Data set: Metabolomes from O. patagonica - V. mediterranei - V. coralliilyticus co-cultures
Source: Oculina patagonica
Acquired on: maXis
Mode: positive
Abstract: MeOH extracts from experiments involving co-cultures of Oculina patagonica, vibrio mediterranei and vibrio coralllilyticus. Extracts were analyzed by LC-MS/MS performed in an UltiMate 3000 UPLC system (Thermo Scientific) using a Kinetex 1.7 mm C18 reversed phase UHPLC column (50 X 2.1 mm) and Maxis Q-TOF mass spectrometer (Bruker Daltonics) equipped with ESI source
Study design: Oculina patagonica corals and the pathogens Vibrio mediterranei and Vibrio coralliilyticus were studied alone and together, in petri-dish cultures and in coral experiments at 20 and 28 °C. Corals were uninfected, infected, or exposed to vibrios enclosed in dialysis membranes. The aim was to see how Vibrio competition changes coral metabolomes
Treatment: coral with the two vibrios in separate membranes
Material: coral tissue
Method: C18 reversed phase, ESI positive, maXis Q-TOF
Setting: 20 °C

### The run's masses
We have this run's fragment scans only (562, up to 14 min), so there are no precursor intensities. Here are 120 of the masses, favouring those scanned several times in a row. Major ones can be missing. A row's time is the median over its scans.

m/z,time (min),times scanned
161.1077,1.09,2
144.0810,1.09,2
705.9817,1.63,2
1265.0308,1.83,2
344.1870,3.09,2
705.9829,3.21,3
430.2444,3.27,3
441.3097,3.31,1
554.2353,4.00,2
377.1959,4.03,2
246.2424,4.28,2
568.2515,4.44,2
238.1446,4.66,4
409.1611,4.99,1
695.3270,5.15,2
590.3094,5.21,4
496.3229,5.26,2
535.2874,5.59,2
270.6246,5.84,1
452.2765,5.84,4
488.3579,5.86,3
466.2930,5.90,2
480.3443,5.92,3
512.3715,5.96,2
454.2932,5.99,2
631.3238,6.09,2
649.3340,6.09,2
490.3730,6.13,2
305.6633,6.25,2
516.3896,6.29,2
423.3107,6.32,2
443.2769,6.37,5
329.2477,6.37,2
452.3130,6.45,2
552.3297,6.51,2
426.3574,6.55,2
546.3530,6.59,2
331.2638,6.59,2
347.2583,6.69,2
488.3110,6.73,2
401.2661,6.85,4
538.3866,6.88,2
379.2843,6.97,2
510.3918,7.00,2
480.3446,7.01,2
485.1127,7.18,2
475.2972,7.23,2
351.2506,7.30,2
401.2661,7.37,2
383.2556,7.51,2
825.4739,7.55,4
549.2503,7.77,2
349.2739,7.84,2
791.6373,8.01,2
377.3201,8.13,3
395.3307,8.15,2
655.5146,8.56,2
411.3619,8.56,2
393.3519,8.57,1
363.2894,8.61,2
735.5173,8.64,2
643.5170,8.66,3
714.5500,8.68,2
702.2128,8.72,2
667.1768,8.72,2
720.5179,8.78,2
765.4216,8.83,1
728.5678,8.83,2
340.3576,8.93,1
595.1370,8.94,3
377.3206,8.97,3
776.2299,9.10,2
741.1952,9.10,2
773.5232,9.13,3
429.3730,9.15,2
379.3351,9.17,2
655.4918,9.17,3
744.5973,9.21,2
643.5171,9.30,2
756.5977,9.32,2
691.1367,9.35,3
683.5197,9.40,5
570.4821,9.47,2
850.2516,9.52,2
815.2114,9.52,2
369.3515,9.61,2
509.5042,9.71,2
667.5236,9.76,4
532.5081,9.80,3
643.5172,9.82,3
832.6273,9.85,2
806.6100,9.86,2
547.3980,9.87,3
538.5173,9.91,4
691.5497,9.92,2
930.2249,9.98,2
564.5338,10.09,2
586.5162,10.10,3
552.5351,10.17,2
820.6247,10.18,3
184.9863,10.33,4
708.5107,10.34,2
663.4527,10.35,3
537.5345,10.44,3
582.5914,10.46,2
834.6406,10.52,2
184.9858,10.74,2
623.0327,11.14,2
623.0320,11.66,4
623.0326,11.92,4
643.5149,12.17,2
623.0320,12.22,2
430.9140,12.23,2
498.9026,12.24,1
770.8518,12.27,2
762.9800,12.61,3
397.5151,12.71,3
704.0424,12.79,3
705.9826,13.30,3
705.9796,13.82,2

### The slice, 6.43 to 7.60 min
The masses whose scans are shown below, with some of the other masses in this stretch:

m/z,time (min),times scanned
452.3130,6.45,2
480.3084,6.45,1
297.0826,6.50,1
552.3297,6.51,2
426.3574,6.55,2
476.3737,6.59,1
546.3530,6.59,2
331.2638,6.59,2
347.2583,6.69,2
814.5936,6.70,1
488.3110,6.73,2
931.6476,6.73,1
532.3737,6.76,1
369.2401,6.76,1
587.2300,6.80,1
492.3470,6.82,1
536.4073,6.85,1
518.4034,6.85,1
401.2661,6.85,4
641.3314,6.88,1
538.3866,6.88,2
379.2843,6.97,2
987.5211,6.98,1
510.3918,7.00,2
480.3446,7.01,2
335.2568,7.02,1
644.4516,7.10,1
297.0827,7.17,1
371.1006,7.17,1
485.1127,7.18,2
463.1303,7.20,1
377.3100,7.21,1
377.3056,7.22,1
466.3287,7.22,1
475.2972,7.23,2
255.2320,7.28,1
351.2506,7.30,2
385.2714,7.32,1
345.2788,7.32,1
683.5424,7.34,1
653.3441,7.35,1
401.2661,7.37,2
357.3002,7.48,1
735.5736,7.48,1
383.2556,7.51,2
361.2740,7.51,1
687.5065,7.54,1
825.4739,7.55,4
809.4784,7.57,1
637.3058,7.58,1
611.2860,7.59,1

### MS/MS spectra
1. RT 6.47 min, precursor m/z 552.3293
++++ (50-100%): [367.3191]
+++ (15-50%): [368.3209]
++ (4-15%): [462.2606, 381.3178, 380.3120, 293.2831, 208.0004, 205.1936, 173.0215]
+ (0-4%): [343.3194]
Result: The ion is C26H51NO9P+. Likely class: Glycerophospholipids.
Peak formulas, by exact mass:
- 173.0215: C3H10O6P+
- 205.1936: C15H25+
- 208.0004: C5H7NO6P+
- 293.2831: C20H37O+
- 367.3191: C23H43O3+ (loss of C3H8NO6P)
- 462.2606: C22H41NO7P+ (loss of C4H10O2)

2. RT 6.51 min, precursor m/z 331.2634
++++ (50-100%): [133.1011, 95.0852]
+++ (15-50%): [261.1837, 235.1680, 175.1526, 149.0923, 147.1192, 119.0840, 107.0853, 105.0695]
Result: The ion is C22H35O2+. Much of the strong signal is not assigned to this ion.

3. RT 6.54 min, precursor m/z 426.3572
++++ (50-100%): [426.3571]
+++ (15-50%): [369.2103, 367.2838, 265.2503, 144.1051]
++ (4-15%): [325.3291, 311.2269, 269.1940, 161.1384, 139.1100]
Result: Ion formula probably C25H48NO4+.

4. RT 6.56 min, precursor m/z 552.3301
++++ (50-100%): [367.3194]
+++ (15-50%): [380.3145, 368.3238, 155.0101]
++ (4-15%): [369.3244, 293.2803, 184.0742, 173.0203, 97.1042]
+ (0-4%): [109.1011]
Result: Tentatively the lipid LPS 20:1 (C26H50NO9P, [M+H]+).
Peak formulas, by exact mass:
- 155.0101: C3H8O5P+
- 173.0203: C3H10O6P+
- 184.0742: C5H15NO4P+
- 367.3194: C23H43O3+ (loss of C3H8NO6P)
- 380.3145: C23H42NO3+ (loss of C3H9O6P)

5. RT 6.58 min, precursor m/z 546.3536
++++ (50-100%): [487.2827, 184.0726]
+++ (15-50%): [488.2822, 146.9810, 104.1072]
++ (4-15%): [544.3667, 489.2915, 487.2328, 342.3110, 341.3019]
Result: Tentatively the lipid LPC 18:0 (C26H54NO7P, [M+Na]+).
Peak formulas, by exact mass:
- 104.1072: C5H14NO+
- 146.9810: C2H5NaO4P+
- 487.2827: C23H45NaO7P+ (loss of C3H9N)
- 489.2915: C23H47NaO7P+ (loss of C3H7N)

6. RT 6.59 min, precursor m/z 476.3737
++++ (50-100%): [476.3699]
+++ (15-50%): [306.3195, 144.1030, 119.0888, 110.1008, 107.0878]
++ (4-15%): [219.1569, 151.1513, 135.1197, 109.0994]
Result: Ion formula probably C29H50NO4+.

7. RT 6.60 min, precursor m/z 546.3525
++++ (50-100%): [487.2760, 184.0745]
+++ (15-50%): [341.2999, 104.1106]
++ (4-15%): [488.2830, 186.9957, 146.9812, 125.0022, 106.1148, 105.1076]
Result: The ion is C26H54NNaO7P+. Likely class: Glycerophospholipids.
Peak formulas, by exact mass:
- 146.9812: C2H5NaO4P+
- 487.2760: C23H45NaO7P+ (loss of C3H9N)

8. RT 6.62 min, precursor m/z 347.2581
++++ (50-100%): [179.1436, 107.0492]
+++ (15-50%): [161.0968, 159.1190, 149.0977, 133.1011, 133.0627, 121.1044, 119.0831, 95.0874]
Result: The ion is C22H35O3+. Much of the strong signal is not assigned to this ion.

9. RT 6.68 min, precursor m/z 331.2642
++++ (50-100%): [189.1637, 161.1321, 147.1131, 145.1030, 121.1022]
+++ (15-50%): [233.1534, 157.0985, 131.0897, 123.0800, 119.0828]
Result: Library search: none. No confident formula. Low-mass fragments fit 121.1022 C9H13+.

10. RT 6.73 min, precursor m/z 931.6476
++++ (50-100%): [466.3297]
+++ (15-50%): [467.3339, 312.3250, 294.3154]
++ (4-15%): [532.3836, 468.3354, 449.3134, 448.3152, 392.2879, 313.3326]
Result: Ion formula probably C46H97N2O12P2+.
Peak formulas, by exact mass:
- 294.3154: C20H40N+
- 312.3250: C20H42NO+
- 532.3836: C28H54NO8+

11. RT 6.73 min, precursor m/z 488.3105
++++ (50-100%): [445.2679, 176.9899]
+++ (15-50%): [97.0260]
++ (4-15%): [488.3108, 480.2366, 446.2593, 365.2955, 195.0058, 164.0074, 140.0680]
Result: C23H48NNaO6P+; most likely C23H48NO6P as [M+Na]+. No structure assigned.
Peak formulas, by exact mass:
- 97.0260: C3H6NaO2+
- 140.0680: C5H11NNaO2+
- 164.0074: C2H8NNaO4P+
- 445.2679: C21H43NaO6P+ (loss of C2H5N)
- 488.3108: precursor

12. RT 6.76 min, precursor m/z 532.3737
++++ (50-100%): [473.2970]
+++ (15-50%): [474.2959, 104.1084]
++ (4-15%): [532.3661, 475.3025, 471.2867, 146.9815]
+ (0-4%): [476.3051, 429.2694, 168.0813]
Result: C26H56NO6P, [M+Na]+: LPC O-18:0 or an isomer (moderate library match). Compound class: ether lysophosphatidylcholine.
Peak formulas, by exact mass:
- 104.1084: C5H14NO+
- 146.9815: C2H5NaO4P+
- 473.2970: C23H47NaO6P+ (loss of C3H9N)
- 474.2959: C22H46NNaO6P+ (loss of C4H10)

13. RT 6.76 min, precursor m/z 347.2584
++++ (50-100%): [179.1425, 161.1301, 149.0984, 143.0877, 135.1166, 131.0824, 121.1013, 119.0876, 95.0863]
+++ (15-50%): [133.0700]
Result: The ion is C22H35O3+. Much of the strong signal is not assigned to this ion.

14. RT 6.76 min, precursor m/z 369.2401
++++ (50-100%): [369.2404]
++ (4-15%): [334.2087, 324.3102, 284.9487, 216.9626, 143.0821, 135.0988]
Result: The ion is C22H34NaO3+. Another ion of the same compound would help confirm this.

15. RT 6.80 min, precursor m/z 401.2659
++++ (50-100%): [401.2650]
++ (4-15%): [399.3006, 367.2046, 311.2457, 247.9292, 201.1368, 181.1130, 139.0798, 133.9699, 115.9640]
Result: Ion formula probably C23H38NaO4+. Another ion of the same compound would help confirm this. Much of the strong signal is not assigned to this ion.

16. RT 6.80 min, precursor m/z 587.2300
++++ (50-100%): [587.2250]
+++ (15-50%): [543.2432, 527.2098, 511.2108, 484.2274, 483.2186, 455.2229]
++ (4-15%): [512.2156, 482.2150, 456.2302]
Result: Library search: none. No confident formula. Neutral losses: CO2 to 543.2432, C2H4O2 to 527.2098.

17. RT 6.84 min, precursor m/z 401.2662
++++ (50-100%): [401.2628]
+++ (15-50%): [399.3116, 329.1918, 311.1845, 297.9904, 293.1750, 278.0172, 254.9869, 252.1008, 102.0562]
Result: Ion formula probably C23H38NaO4+. Another ion of the same compound would help confirm this. Much of the strong signal is not assigned to this ion.

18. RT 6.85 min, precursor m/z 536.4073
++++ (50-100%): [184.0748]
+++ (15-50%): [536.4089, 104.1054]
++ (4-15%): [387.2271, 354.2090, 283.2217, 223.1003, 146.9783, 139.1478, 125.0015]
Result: Ion formula probably C28H59NO6P+.

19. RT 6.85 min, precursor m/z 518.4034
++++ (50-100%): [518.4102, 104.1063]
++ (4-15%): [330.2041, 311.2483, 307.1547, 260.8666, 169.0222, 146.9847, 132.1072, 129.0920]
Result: Ion formula probably C28H56NO7+.
Peak formulas, by exact mass:
- 104.1063: C5H14NO+
- 129.0920: C7H13O2+
- 518.4102: precursor

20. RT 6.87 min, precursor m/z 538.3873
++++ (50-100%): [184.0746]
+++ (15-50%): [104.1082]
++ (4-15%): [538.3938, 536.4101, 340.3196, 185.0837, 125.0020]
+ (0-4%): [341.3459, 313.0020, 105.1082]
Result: Level 3: LPC 19:0 | C27H56NO7P | [M+H]+.
Peak formulas, by exact mass:
- 104.1082: C5H14NO+
- 340.3196: C21H42NO2+ (loss of C6H15O5P)

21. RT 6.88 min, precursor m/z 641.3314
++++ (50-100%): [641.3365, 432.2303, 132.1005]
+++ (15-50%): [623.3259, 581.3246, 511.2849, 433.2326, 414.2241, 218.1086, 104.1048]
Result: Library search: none. No confident formula. Neutral losses: H2O to 623.3259.

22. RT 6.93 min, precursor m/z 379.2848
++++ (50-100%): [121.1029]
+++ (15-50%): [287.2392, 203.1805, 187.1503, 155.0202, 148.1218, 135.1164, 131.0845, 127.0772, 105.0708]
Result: The ion is C23H39O4+. This scan alone may not settle the call. Much of the strong signal is not assigned to this ion.

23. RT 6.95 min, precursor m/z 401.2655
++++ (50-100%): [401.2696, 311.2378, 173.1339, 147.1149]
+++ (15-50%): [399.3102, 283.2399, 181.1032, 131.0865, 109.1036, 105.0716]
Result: Ion formula probably C23H38NaO4+. Another ion of the same compound would help confirm this.
Peak formulas, by exact mass:
- 131.0865: C10H11+
- 173.1339: C13H17+
- 311.2378: C22H31O+
- 401.2696: precursor

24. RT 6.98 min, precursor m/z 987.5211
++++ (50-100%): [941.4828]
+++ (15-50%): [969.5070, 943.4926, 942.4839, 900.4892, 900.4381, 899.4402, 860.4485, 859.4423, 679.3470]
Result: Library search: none. No confident formula. Neutral losses: H2O to 969.5070, C2H6O to 941.4828.

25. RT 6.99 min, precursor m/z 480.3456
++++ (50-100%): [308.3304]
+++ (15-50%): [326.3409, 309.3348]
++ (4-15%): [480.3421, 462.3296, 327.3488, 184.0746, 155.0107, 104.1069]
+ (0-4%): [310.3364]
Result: C24H51NO6P+; most likely C24H50NO6P as [M+H]+. No structure assigned. Likely class: Glycerophospholipids.
Possible structures (probability):
- CCCCCCCCCCCCCCC=CC(C[N+](C)(C)C)OP(=O)(O)OCC(O)CO as [M+H]+: 0.05
- CCCCCCCCC=CCCCCCCCCCNCCOP(=O)(O)OCC(O)CO as [M+H]+ (in silico): 0.05
- none of these: 0.90
Peak formulas, by exact mass:
- 104.1069: C5H14NO+
- 155.0107: C3H8O5P+
- 308.3304: C21H42N+ (loss of C3H9O6P)
- 326.3409: C21H44NO+ (loss of C3H7O5P)
- 480.3421: precursor

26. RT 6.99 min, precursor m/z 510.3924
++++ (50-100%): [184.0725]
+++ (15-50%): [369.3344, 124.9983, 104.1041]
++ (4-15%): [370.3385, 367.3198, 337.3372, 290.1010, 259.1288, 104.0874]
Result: Tentatively the lipid LPC O-18:0 (C26H56NO6P, [M+H]+).
Peak formulas, by exact mass:
- 184.0725: C5H15NO4P+
- 259.1288: C9H24O6P+
- 367.3198: C23H43O3+
- 369.3344: C23H45O3+

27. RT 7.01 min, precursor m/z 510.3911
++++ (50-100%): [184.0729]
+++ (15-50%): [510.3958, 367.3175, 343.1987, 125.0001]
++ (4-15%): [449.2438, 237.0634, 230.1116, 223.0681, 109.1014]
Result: Tentatively the lipid LPC O-18:0 (C26H56NO6P, [M+H]+).
Peak formulas, by exact mass:
- 109.1014: C8H13+
- 125.0001: C2H6O4P+
- 184.0729: C5H15NO4P+
- 510.3958: precursor

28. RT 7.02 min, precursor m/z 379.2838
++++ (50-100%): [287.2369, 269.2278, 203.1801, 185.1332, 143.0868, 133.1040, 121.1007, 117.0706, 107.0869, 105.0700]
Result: Ion formula probably C23H39O4+. This scan alone may not settle the call.
Peak formulas, by exact mass:
- 105.0700: C8H9+
- 107.0869: C8H11+
- 117.0706: C9H9+
- 121.1007: C9H13+
- 143.0868: C11H11+
- 185.1332: C14H17+
- 203.1801: C15H23+ (loss of C8H16O4)
- 269.2278: C20H29+
- 287.2369: C20H31O+ (loss of C3H8O3)

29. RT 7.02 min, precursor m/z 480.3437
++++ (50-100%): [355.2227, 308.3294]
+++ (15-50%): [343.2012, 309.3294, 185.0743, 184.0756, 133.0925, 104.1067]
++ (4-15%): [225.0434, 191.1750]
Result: Tentatively the lipid LPC O-16:1 (C24H50NO6P, [M+H]+).
Peak formulas, by exact mass:
- 104.1067: C5H14NO+
- 308.3294: C21H42N+ (loss of C3H9O6P)
- 355.2227: C16H36O6P+ (loss of C8H15N)

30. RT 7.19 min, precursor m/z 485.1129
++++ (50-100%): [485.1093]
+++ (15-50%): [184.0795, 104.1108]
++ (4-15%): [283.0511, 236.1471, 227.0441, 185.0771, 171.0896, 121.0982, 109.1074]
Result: Ion formula probably C23H21F3N2NaO3S+. Another ion of the same compound would help confirm this.

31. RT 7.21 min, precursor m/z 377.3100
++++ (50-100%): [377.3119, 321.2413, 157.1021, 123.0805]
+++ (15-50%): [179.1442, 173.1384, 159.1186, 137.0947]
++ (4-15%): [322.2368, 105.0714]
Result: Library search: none. No confident formula. Low-mass fragments fit 173.1384 C7H17N4O+, 157.1021 C12H13+.

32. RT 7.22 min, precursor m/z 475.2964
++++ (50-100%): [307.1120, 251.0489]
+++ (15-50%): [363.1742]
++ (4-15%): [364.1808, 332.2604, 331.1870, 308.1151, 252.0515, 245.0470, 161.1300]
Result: C28H44O4P+; most likely C28H43O4P as [M+H]+. No structure assigned. Likely class: Organic phosphoric acids and derivatives.
Peak formulas, by exact mass:
- 307.1120: C16H20O4P+ (loss of C12H24)
- 363.1742: C20H28O4P+ (loss of C8H16)

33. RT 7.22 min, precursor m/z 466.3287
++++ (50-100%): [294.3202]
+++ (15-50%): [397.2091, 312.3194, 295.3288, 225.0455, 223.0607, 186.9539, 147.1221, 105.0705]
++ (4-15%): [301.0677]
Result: Ion formula probably C23H49NO6P+.

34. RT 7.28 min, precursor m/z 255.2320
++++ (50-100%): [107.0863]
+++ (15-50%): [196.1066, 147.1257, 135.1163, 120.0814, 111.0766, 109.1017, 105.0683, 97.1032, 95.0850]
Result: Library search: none. Ranked ion formulas (unconfirmed): C16H31O2+, score 0.47. Low-mass fragments fit 109.1017 C8H13+.

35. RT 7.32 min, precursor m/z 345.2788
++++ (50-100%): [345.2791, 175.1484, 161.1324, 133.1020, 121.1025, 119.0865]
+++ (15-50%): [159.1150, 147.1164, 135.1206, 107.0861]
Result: Likely the lipid FA 21:5 ethyl ester (C23H36O2, [M+H]+).
Peak formulas, by exact mass:
- 107.0861: C8H11+
- 119.0865: C9H11+
- 121.1025: C9H13+
- 133.1020: C10H13+
- 147.1164: C11H15+ (loss of C12H22O2)
- 161.1324: C12H17+ (loss of C11H20O2)
- 175.1484: C13H19+ (loss of C10H18O2)
- 345.2791: precursor

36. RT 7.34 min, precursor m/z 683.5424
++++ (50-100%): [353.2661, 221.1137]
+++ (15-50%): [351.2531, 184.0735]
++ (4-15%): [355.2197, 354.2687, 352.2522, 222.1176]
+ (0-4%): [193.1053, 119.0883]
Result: Ion formula probably C38H76NaO8+. Another ion of the same compound would help confirm this.

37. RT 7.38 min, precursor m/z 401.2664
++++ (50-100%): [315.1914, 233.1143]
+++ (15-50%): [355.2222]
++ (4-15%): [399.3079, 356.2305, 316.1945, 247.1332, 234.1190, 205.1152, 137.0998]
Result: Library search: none. Ranked ion formulas (unconfirmed): C23H38NaO4+, score 0.20.

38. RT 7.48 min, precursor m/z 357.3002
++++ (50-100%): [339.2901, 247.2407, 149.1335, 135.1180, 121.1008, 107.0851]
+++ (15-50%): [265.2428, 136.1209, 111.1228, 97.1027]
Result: C21H41O4+; most likely C21H40O4 as [M+H]+. No structure assigned.
Peak formulas, by exact mass:
- 107.0851: C8H11+
- 121.1008: C9H13+
- 135.1180: C10H15+
- 149.1335: C11H17+
- 247.2407: C18H31+
- 339.2901: C21H39O3+ (loss of H2O)

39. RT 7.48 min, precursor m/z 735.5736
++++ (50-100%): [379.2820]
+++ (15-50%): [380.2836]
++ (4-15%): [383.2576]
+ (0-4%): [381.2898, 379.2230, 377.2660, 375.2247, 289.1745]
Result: Comes out with scan 38, and together they fit one molecule, C21H40O4, as [M+H]+ there and [2M+Na]+ here. That would make the ion C42H80NaO8+.

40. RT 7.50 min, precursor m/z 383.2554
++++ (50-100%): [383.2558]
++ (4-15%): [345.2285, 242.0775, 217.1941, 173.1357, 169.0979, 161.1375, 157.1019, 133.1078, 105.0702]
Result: The ion is C23H36NaO3+. Another ion of the same compound would help confirm this.

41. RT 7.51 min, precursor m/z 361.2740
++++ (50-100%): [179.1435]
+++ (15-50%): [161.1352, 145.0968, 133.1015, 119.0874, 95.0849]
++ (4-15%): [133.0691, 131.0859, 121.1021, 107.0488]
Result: The ion is C23H37O3+.
Possible structures for C23H36O3 [M+H]+ (probability):
- Drostanolone propionate, CCC(=O)OC1CCC2C3CCC4CC(=O)C(C)CC4(C)C3CCC12C: 0.25
- none of these: 0.75
Peak formulas, by exact mass:
- 95.0849: C7H11+
- 107.0488: C7H7O+
- 121.1021: C9H13+
- 131.0859: C10H11+
- 133.1015: C10H13+
- 179.1435: C12H19O+ (loss of C11H18O2)

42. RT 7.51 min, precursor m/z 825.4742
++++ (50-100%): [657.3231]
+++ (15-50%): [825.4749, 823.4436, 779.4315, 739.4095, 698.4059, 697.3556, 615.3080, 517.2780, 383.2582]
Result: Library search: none. No confident formula. Neutral losses: C2H6O to 779.4315.

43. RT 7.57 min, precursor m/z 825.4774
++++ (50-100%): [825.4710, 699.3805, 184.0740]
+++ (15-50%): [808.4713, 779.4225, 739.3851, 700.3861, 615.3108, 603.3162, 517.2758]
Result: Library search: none. No confident formula.

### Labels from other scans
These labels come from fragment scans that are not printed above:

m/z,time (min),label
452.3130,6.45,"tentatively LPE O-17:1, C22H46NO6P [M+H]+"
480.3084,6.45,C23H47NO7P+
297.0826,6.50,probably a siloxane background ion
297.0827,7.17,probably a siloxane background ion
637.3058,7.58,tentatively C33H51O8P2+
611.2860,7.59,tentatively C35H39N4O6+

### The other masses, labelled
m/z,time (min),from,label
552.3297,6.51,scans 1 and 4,"tentatively LPS 20:1, C26H50NO9P [M+H]+"
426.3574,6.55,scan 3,tentatively C25H48NO4+
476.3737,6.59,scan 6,tentatively C29H50NO4+
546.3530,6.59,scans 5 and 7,"tentatively LPC 18:0, C26H54NO7P [M+Na]+"
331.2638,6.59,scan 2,probably C22H35O2+ (the spectrum may be mixed)
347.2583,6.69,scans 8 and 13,probably C22H35O3+ (the spectrum may be mixed)
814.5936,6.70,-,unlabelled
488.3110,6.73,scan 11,probably C23H48NO6P [M+Na]+
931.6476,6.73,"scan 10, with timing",probably [2M+H]+ of the molecule that gives 488.3110 (C23H48NO6P)
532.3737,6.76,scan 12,"tentatively LPC O-18:0 or an isomer, C26H56NO6P [M+Na]+"
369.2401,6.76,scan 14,probably C22H34NaO3+
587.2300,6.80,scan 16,unlabelled
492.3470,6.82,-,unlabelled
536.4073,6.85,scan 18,tentatively C28H59NO6P+
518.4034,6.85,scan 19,tentatively C28H56NO7+
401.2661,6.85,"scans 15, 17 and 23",tentatively C23H38NaO4+ (the spectrum may be mixed)
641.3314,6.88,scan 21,unlabelled
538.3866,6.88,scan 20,"LPC 19:0, C27H56NO7P [M+H]+"
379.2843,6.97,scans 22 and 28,probably C23H39O4+ (the spectrum may be mixed)
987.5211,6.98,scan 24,unlabelled
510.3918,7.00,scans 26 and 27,"tentatively LPC O-18:0, C26H56NO6P [M+H]+"
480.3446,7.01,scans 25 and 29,"tentatively LPC O-16:1, C24H50NO6P [M+H]+"
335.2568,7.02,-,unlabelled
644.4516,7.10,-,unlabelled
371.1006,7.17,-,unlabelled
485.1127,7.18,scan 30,tentatively C23H21F3N2NaO3S+
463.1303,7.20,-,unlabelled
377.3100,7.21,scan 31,unlabelled
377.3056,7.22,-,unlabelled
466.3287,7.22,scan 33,tentatively C23H49NO6P+
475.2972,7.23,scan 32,probably C28H43O4P [M+H]+
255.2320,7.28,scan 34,unlabelled
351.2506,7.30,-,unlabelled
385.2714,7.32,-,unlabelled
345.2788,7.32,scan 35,"likely FA 21:5 ethyl ester, C23H36O2 [M+H]+"
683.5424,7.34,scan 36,tentatively C38H76NaO8+
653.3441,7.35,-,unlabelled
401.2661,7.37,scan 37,unlabelled
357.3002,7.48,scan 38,probably C21H40O4 [M+H]+
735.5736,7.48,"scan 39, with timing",probably [2M+Na]+ of the molecule that gives 357.3002 (C21H40O4)
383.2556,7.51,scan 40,probably C23H36NaO3+
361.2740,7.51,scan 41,C23H37O3+
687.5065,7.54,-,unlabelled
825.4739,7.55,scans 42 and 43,unlabelled
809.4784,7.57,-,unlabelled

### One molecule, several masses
- At 6.73 min, 2 masses probably come from one molecule, C23H48NO6P: 488.3110 [M+Na]+ and 931.6476 [2M+H]+.
- At 7.48 min, 2 masses probably come from one molecule, C21H40O4: 357.3002 [M+H]+ and 735.5736 [2M+Na]+.